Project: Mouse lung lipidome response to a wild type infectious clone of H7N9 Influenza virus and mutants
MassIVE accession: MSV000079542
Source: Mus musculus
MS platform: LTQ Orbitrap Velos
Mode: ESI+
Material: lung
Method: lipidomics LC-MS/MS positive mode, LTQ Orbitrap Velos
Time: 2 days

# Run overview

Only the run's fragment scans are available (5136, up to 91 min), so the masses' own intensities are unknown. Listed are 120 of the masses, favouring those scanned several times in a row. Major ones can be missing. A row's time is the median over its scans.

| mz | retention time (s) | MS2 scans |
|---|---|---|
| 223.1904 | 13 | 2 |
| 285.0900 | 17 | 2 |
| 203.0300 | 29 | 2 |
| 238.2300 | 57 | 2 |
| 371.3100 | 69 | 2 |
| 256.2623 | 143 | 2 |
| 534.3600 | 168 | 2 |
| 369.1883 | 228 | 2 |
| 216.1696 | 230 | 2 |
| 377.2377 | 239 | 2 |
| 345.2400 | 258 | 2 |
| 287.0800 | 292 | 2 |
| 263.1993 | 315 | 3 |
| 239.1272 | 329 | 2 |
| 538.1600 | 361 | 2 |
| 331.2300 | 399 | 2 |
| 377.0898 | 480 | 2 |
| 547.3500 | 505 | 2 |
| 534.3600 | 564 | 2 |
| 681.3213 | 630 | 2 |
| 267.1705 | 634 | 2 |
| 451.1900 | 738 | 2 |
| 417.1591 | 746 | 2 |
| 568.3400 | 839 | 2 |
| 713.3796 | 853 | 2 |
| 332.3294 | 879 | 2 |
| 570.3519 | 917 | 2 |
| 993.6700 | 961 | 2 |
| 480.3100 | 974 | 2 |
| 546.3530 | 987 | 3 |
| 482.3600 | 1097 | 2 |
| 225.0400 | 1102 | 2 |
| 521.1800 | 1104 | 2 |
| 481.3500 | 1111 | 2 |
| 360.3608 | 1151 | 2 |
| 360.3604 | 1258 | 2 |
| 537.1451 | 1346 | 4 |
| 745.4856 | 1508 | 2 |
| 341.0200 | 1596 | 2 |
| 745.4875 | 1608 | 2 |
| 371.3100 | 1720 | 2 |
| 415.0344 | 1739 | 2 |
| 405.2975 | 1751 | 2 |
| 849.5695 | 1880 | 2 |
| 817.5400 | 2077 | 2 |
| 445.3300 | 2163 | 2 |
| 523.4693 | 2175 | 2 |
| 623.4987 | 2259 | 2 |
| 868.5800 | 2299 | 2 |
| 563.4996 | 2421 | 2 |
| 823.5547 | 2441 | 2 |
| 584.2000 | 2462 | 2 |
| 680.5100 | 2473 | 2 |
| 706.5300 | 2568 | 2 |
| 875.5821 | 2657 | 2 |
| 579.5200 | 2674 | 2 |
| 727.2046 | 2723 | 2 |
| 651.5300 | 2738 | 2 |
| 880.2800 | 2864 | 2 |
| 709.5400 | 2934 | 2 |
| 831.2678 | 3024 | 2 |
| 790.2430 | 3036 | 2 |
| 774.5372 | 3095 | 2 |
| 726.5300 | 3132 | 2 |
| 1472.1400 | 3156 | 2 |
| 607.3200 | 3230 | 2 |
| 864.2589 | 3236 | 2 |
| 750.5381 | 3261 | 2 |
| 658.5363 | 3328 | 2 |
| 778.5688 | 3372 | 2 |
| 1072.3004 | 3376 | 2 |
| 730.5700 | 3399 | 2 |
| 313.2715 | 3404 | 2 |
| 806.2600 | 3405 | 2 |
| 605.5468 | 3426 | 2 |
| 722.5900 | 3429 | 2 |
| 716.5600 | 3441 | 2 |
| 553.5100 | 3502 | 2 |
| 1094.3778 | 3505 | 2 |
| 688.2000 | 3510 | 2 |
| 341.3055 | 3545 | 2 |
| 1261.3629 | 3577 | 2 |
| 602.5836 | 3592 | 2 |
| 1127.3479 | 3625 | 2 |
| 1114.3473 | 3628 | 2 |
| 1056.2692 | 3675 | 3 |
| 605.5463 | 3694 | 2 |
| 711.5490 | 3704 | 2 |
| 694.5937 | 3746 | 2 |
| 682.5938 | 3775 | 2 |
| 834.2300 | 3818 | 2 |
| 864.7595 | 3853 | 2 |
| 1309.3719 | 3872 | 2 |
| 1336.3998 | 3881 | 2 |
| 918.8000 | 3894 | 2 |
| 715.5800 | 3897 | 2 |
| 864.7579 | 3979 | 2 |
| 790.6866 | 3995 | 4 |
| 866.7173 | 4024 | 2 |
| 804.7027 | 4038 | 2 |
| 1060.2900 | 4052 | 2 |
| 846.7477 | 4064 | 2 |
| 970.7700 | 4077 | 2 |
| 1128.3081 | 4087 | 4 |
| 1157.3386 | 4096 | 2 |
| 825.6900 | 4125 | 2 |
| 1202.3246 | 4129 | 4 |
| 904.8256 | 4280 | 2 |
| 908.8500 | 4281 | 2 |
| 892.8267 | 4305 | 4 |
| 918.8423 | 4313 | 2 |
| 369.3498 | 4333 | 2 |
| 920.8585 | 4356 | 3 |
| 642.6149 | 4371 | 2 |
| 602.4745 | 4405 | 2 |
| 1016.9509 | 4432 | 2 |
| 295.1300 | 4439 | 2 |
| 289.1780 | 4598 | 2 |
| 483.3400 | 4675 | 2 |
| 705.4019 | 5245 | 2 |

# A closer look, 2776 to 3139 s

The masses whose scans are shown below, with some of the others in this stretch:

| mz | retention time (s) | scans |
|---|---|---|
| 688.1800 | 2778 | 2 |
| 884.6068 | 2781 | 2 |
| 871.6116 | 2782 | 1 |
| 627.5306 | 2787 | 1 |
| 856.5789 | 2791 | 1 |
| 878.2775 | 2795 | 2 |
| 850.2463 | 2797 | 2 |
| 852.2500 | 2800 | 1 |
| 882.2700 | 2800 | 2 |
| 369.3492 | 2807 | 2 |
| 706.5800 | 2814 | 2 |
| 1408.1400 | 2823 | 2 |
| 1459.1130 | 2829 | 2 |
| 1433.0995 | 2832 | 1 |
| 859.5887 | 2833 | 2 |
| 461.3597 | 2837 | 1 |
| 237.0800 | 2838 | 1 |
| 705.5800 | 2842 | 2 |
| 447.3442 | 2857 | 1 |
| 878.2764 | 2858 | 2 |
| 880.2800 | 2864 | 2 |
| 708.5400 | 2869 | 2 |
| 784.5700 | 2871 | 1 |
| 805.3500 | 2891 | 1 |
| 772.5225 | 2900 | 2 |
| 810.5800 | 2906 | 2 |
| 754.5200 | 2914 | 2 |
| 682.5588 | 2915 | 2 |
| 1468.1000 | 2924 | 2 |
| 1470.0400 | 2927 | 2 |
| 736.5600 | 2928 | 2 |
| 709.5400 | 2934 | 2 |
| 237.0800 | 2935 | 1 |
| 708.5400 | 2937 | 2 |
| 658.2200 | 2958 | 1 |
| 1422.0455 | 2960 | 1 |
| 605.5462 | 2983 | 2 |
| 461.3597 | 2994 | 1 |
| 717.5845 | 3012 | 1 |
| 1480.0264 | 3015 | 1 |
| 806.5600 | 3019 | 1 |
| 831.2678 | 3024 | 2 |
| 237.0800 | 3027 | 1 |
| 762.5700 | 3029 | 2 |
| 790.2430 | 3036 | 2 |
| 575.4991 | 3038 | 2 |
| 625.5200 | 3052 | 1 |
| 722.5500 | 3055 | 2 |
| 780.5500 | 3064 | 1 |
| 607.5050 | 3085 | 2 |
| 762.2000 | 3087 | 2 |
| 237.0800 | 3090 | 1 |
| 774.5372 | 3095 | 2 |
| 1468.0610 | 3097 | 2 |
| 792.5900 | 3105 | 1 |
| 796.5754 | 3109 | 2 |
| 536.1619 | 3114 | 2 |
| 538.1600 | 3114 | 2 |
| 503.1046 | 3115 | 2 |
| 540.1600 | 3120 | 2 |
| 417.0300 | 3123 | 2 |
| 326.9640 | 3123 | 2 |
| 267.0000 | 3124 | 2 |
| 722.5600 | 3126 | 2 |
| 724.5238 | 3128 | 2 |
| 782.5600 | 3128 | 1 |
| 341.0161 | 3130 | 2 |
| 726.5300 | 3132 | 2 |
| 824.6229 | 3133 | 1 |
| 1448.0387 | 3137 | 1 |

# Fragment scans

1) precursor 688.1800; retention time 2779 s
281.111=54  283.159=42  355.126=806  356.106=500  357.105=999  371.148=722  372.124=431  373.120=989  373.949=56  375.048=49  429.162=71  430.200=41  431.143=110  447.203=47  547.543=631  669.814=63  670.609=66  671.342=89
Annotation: Reads as siloxane background ion. This scan alone may not settle the call. Estimated probability 0.93.

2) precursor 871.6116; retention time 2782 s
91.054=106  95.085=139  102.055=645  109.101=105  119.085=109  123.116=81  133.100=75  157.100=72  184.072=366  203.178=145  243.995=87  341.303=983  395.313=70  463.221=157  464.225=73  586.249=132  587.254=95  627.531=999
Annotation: Low-mass fragments fit 157.100 C12H13+, 133.100 C10H13+, 123.116 C9H15+, 119.085 C9H11+, 109.101 C8H13+, 102.055 C4H8NO2+, 95.085 C7H11+, 91.054 C7H7+.

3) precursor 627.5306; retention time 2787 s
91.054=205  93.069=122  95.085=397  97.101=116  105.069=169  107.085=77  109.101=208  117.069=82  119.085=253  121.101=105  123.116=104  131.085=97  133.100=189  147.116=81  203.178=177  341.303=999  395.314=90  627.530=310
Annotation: Best ion formula, uncertain: C41H71O4+.
Assigned peaks:
m/z 91.054 C7H7+
m/z 93.069 C7H9+
m/z 95.085 C7H11+
m/z 97.101 C7H13+
m/z 105.069 C8H9+
m/z 107.085 C8H11+
m/z 109.101 C8H13+
m/z 117.069 C9H9+
m/z 119.085 C9H11+
m/z 121.101 C9H13+
m/z 123.116 C9H15+
m/z 131.085 C10H11+
m/z 133.100 C10H13+
m/z 147.116 C11H15+
m/z 203.178 C15H23+
m/z 341.303 C21H41O3+
m/z 395.314 C24H43O4+
m/z 627.530 C41H71O4+ precursor

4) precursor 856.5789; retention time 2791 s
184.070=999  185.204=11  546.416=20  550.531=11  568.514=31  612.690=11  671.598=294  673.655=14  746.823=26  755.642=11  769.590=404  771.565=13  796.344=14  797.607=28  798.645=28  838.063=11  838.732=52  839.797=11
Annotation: Best ion formula, uncertain: C50H83NO8P+.

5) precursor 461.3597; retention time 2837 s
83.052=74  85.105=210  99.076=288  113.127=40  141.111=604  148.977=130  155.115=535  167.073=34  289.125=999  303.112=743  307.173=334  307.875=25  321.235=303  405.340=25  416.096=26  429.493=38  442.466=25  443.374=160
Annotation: Composition C29H49O4+; not identified further. This scan alone may not settle the call. Much of the strong signal is not assigned to this ion.

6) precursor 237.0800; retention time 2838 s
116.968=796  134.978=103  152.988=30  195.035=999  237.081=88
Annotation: Reads as inorganic or metal-containing ion. Estimated probability 0.93.

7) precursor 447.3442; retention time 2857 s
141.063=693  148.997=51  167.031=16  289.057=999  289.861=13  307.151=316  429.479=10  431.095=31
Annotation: Best ion formula, uncertain: C28H47O4+. Much of the strong signal is not assigned to this ion.

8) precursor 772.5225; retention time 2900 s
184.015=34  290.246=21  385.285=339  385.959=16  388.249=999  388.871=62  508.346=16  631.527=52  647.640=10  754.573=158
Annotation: Composition C45H75NO7P+; not identified further. Estimated probability 0.96. Class: Glycerophospholipids. This scan alone may not settle the call.
Assigned peaks:
m/z 385.285 C22H42O3P+

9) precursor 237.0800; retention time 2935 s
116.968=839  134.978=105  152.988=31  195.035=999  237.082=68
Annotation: Reads as inorganic or metal-containing ion. Estimated probability 0.93.

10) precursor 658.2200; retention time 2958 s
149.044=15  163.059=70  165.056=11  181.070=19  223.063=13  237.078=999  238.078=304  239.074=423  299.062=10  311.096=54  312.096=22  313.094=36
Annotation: Ranked ion formulas (unconfirmed): C31H36N3O13+ 0.16. Low-mass fragments fit 163.059 C6H11O5+.

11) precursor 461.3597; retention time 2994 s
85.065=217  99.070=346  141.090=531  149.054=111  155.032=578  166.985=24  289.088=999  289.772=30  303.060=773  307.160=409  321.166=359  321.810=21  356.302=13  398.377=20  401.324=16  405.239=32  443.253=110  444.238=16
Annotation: Composition C29H49O4+; not identified further. This scan alone may not settle the call. Much of the strong signal is not assigned to this ion.

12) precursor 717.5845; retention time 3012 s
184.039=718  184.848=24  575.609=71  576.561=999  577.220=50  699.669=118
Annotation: A weak lead: PE-Cer 38:1;O2, C40H81N2O6P, [M+H]+. This scan alone may not settle the call. Estimated probability 0.56.

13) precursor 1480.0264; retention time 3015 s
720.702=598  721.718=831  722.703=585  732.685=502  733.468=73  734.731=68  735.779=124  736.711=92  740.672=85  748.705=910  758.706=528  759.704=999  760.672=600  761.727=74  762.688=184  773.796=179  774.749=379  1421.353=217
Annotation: Best ion formula, uncertain: C82H149N2O16P2+. This ion alone may not settle the call. Much of the strong signal is not assigned to this ion.

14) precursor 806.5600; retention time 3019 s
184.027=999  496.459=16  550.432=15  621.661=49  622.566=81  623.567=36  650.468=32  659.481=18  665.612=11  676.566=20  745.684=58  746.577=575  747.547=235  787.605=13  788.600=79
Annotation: Best ion formula, uncertain: C46H81NO8P+. This scan alone may not settle the call. Estimated probability 0.77.
Assigned peaks:
m/z 184.027 C8H9O3P+•

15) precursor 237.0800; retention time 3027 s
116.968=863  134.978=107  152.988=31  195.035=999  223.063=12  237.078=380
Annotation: Reads as inorganic or metal-containing ion. Estimated probability 0.93.

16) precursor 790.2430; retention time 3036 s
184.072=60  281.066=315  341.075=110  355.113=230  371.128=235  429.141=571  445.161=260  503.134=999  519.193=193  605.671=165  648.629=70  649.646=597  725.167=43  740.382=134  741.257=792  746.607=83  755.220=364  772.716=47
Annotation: Reads as siloxane background ion. This scan alone may not settle the call. Estimated probability 0.93.

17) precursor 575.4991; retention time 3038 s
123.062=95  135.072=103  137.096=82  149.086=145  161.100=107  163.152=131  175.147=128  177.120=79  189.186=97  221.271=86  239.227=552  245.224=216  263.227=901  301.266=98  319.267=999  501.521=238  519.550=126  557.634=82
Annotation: Best ion formula, uncertain: C37H67O4+. Much of the strong signal is not assigned to this ion.

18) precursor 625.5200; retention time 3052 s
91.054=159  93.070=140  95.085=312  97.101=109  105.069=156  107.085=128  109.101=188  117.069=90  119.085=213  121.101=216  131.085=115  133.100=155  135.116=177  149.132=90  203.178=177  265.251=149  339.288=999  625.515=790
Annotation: Low-mass fragments fit 149.132 C11H17+, 135.116 C10H15+, 133.100 C10H13+, 131.085 C10H11+, 121.101 C9H13+, 119.085 C9H11+, 117.069 C9H9+, 109.101 C8H13+, 107.085 C8H11+, 105.069 C8H9+, 97.101 C7H13+, 95.085 C7H11+, 93.070 C7H9+, 91.054 C7H7+. Possible markers: 91.054 (benzyl or tropylium).

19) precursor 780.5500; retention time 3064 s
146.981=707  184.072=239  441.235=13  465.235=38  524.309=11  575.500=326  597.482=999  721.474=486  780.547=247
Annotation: Likely formula C42H80NO8P ([M+Na]+, ion C42H80NNaO8P+). Estimated probability 0.83. Class: Glycerophospholipids.
Assigned peaks:
m/z 146.981 C2H5NaO4P+
m/z 721.474 C39H71NaO8P+ loss of C3H9N
m/z 780.547 C42H80NNaO8P+ precursor

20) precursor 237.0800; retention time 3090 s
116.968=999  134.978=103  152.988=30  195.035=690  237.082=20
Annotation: Reads as inorganic or metal-containing ion. Estimated probability 0.93.

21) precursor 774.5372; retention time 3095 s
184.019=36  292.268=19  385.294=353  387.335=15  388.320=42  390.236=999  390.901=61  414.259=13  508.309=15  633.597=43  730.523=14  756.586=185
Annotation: Best ion formula, uncertain: C45H77NO7P+. This scan alone may not settle the call.

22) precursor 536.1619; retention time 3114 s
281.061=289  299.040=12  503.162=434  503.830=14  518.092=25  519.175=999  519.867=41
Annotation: Reads as siloxane background ion. This scan alone may not settle the call. Estimated probability 0.93.

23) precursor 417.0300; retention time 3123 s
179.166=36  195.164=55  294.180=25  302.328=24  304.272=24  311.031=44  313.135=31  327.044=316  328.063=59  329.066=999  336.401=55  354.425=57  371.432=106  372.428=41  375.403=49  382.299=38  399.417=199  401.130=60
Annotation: Reads as inorganic or metal-containing ion. This scan alone may not settle the call. Estimated probability 0.66.

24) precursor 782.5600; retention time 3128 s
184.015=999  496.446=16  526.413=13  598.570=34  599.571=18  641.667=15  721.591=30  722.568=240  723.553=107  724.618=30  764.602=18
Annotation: Likely formula C44H80NO8P ([M+H]+, ion C44H81NO8P+). Estimated probability 0.79. Class: Glycerophospholipids.
Assigned peaks:
m/z 184.015 C7H7NO3P+
m/z 723.553 C42H78NO6P+•

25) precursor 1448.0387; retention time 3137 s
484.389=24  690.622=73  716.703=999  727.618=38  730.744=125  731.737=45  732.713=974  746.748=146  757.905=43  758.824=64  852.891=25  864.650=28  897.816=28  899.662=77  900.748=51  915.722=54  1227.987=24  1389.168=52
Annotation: Best ion formula, uncertain: C82H149N2O14P2+. This ion alone may not settle the call. Much of the strong signal is not assigned to this ion.

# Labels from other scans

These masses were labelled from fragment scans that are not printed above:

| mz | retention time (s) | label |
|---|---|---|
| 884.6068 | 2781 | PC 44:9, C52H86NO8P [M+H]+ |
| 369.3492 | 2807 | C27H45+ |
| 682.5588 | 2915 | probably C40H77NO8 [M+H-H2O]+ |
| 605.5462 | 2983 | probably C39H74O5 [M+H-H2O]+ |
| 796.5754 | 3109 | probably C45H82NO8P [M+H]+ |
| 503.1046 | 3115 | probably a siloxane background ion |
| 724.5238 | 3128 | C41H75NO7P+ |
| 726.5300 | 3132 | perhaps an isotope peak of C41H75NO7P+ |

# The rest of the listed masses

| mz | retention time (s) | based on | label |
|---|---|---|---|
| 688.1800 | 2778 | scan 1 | probably a siloxane background ion |
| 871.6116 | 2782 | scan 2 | no label |
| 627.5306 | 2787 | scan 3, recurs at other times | tentatively C41H71O4+ (perhaps background, or a peak's tail) |
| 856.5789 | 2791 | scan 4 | tentatively C50H83NO8P+ |
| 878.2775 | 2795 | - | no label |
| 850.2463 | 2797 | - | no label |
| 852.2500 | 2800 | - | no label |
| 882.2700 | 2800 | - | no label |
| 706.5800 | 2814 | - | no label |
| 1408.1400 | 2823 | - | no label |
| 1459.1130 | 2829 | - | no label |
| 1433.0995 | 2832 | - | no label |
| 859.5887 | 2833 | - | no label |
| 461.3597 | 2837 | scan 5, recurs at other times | probably C29H49O4+ (the spectrum may be mixed) (perhaps background, or a peak's tail) |
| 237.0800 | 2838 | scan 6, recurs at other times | probably an inorganic or metal-containing ion (perhaps background, or a peak's tail) |
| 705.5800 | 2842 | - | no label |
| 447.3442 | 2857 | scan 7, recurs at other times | tentatively C28H47O4+ (the spectrum may be mixed) (perhaps background, or a peak's tail) |
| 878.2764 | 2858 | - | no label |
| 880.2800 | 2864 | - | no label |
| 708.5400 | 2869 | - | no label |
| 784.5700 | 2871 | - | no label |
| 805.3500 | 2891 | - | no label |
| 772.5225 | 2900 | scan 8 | probably C45H75NO7P+ |
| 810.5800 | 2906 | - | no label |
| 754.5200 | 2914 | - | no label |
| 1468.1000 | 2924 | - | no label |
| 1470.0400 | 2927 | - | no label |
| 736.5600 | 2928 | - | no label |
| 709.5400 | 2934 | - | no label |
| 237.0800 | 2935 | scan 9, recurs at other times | probably an inorganic or metal-containing ion (perhaps background, or a peak's tail) |
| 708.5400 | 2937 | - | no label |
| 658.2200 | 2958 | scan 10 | no label |
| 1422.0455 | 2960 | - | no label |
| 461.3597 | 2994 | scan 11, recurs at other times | probably C29H49O4+ (the spectrum may be mixed) (perhaps background, or a peak's tail) |
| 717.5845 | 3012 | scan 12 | tentatively PE-Cer 38:1;O2, C40H81N2O6P [M+H]+ |
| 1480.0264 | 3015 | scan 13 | tentatively C82H149N2O16P2+ (the spectrum may be mixed) |
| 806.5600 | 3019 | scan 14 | tentatively C46H81NO8P+ |
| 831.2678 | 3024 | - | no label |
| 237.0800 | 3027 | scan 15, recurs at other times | probably an inorganic or metal-containing ion (perhaps background, or a peak's tail) |
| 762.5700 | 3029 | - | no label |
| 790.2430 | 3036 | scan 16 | probably a siloxane background ion |
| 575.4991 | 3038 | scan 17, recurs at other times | tentatively C37H67O4+ (the spectrum may be mixed) (perhaps background, or a peak's tail) |
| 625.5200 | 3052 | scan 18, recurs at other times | no label (perhaps background, or a peak's tail) |
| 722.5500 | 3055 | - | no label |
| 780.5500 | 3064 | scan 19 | probably C42H80NO8P [M+Na]+ |
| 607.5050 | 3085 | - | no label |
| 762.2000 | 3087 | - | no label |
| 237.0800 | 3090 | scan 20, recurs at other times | probably an inorganic or metal-containing ion (perhaps background, or a peak's tail) |
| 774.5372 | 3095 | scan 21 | tentatively C45H77NO7P+ |
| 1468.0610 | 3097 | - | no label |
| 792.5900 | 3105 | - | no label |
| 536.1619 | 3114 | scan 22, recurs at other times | probably a siloxane background ion (perhaps background, or a peak's tail) |
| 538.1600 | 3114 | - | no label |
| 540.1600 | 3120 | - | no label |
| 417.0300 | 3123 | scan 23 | probably an inorganic or metal-containing ion |
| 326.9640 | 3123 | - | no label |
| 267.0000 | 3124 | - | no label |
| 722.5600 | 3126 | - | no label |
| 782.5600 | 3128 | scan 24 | probably C44H80NO8P [M+H]+ |
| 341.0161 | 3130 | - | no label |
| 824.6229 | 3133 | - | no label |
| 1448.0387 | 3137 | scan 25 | tentatively C82H149N2O14P2+ (the spectrum may be mixed) |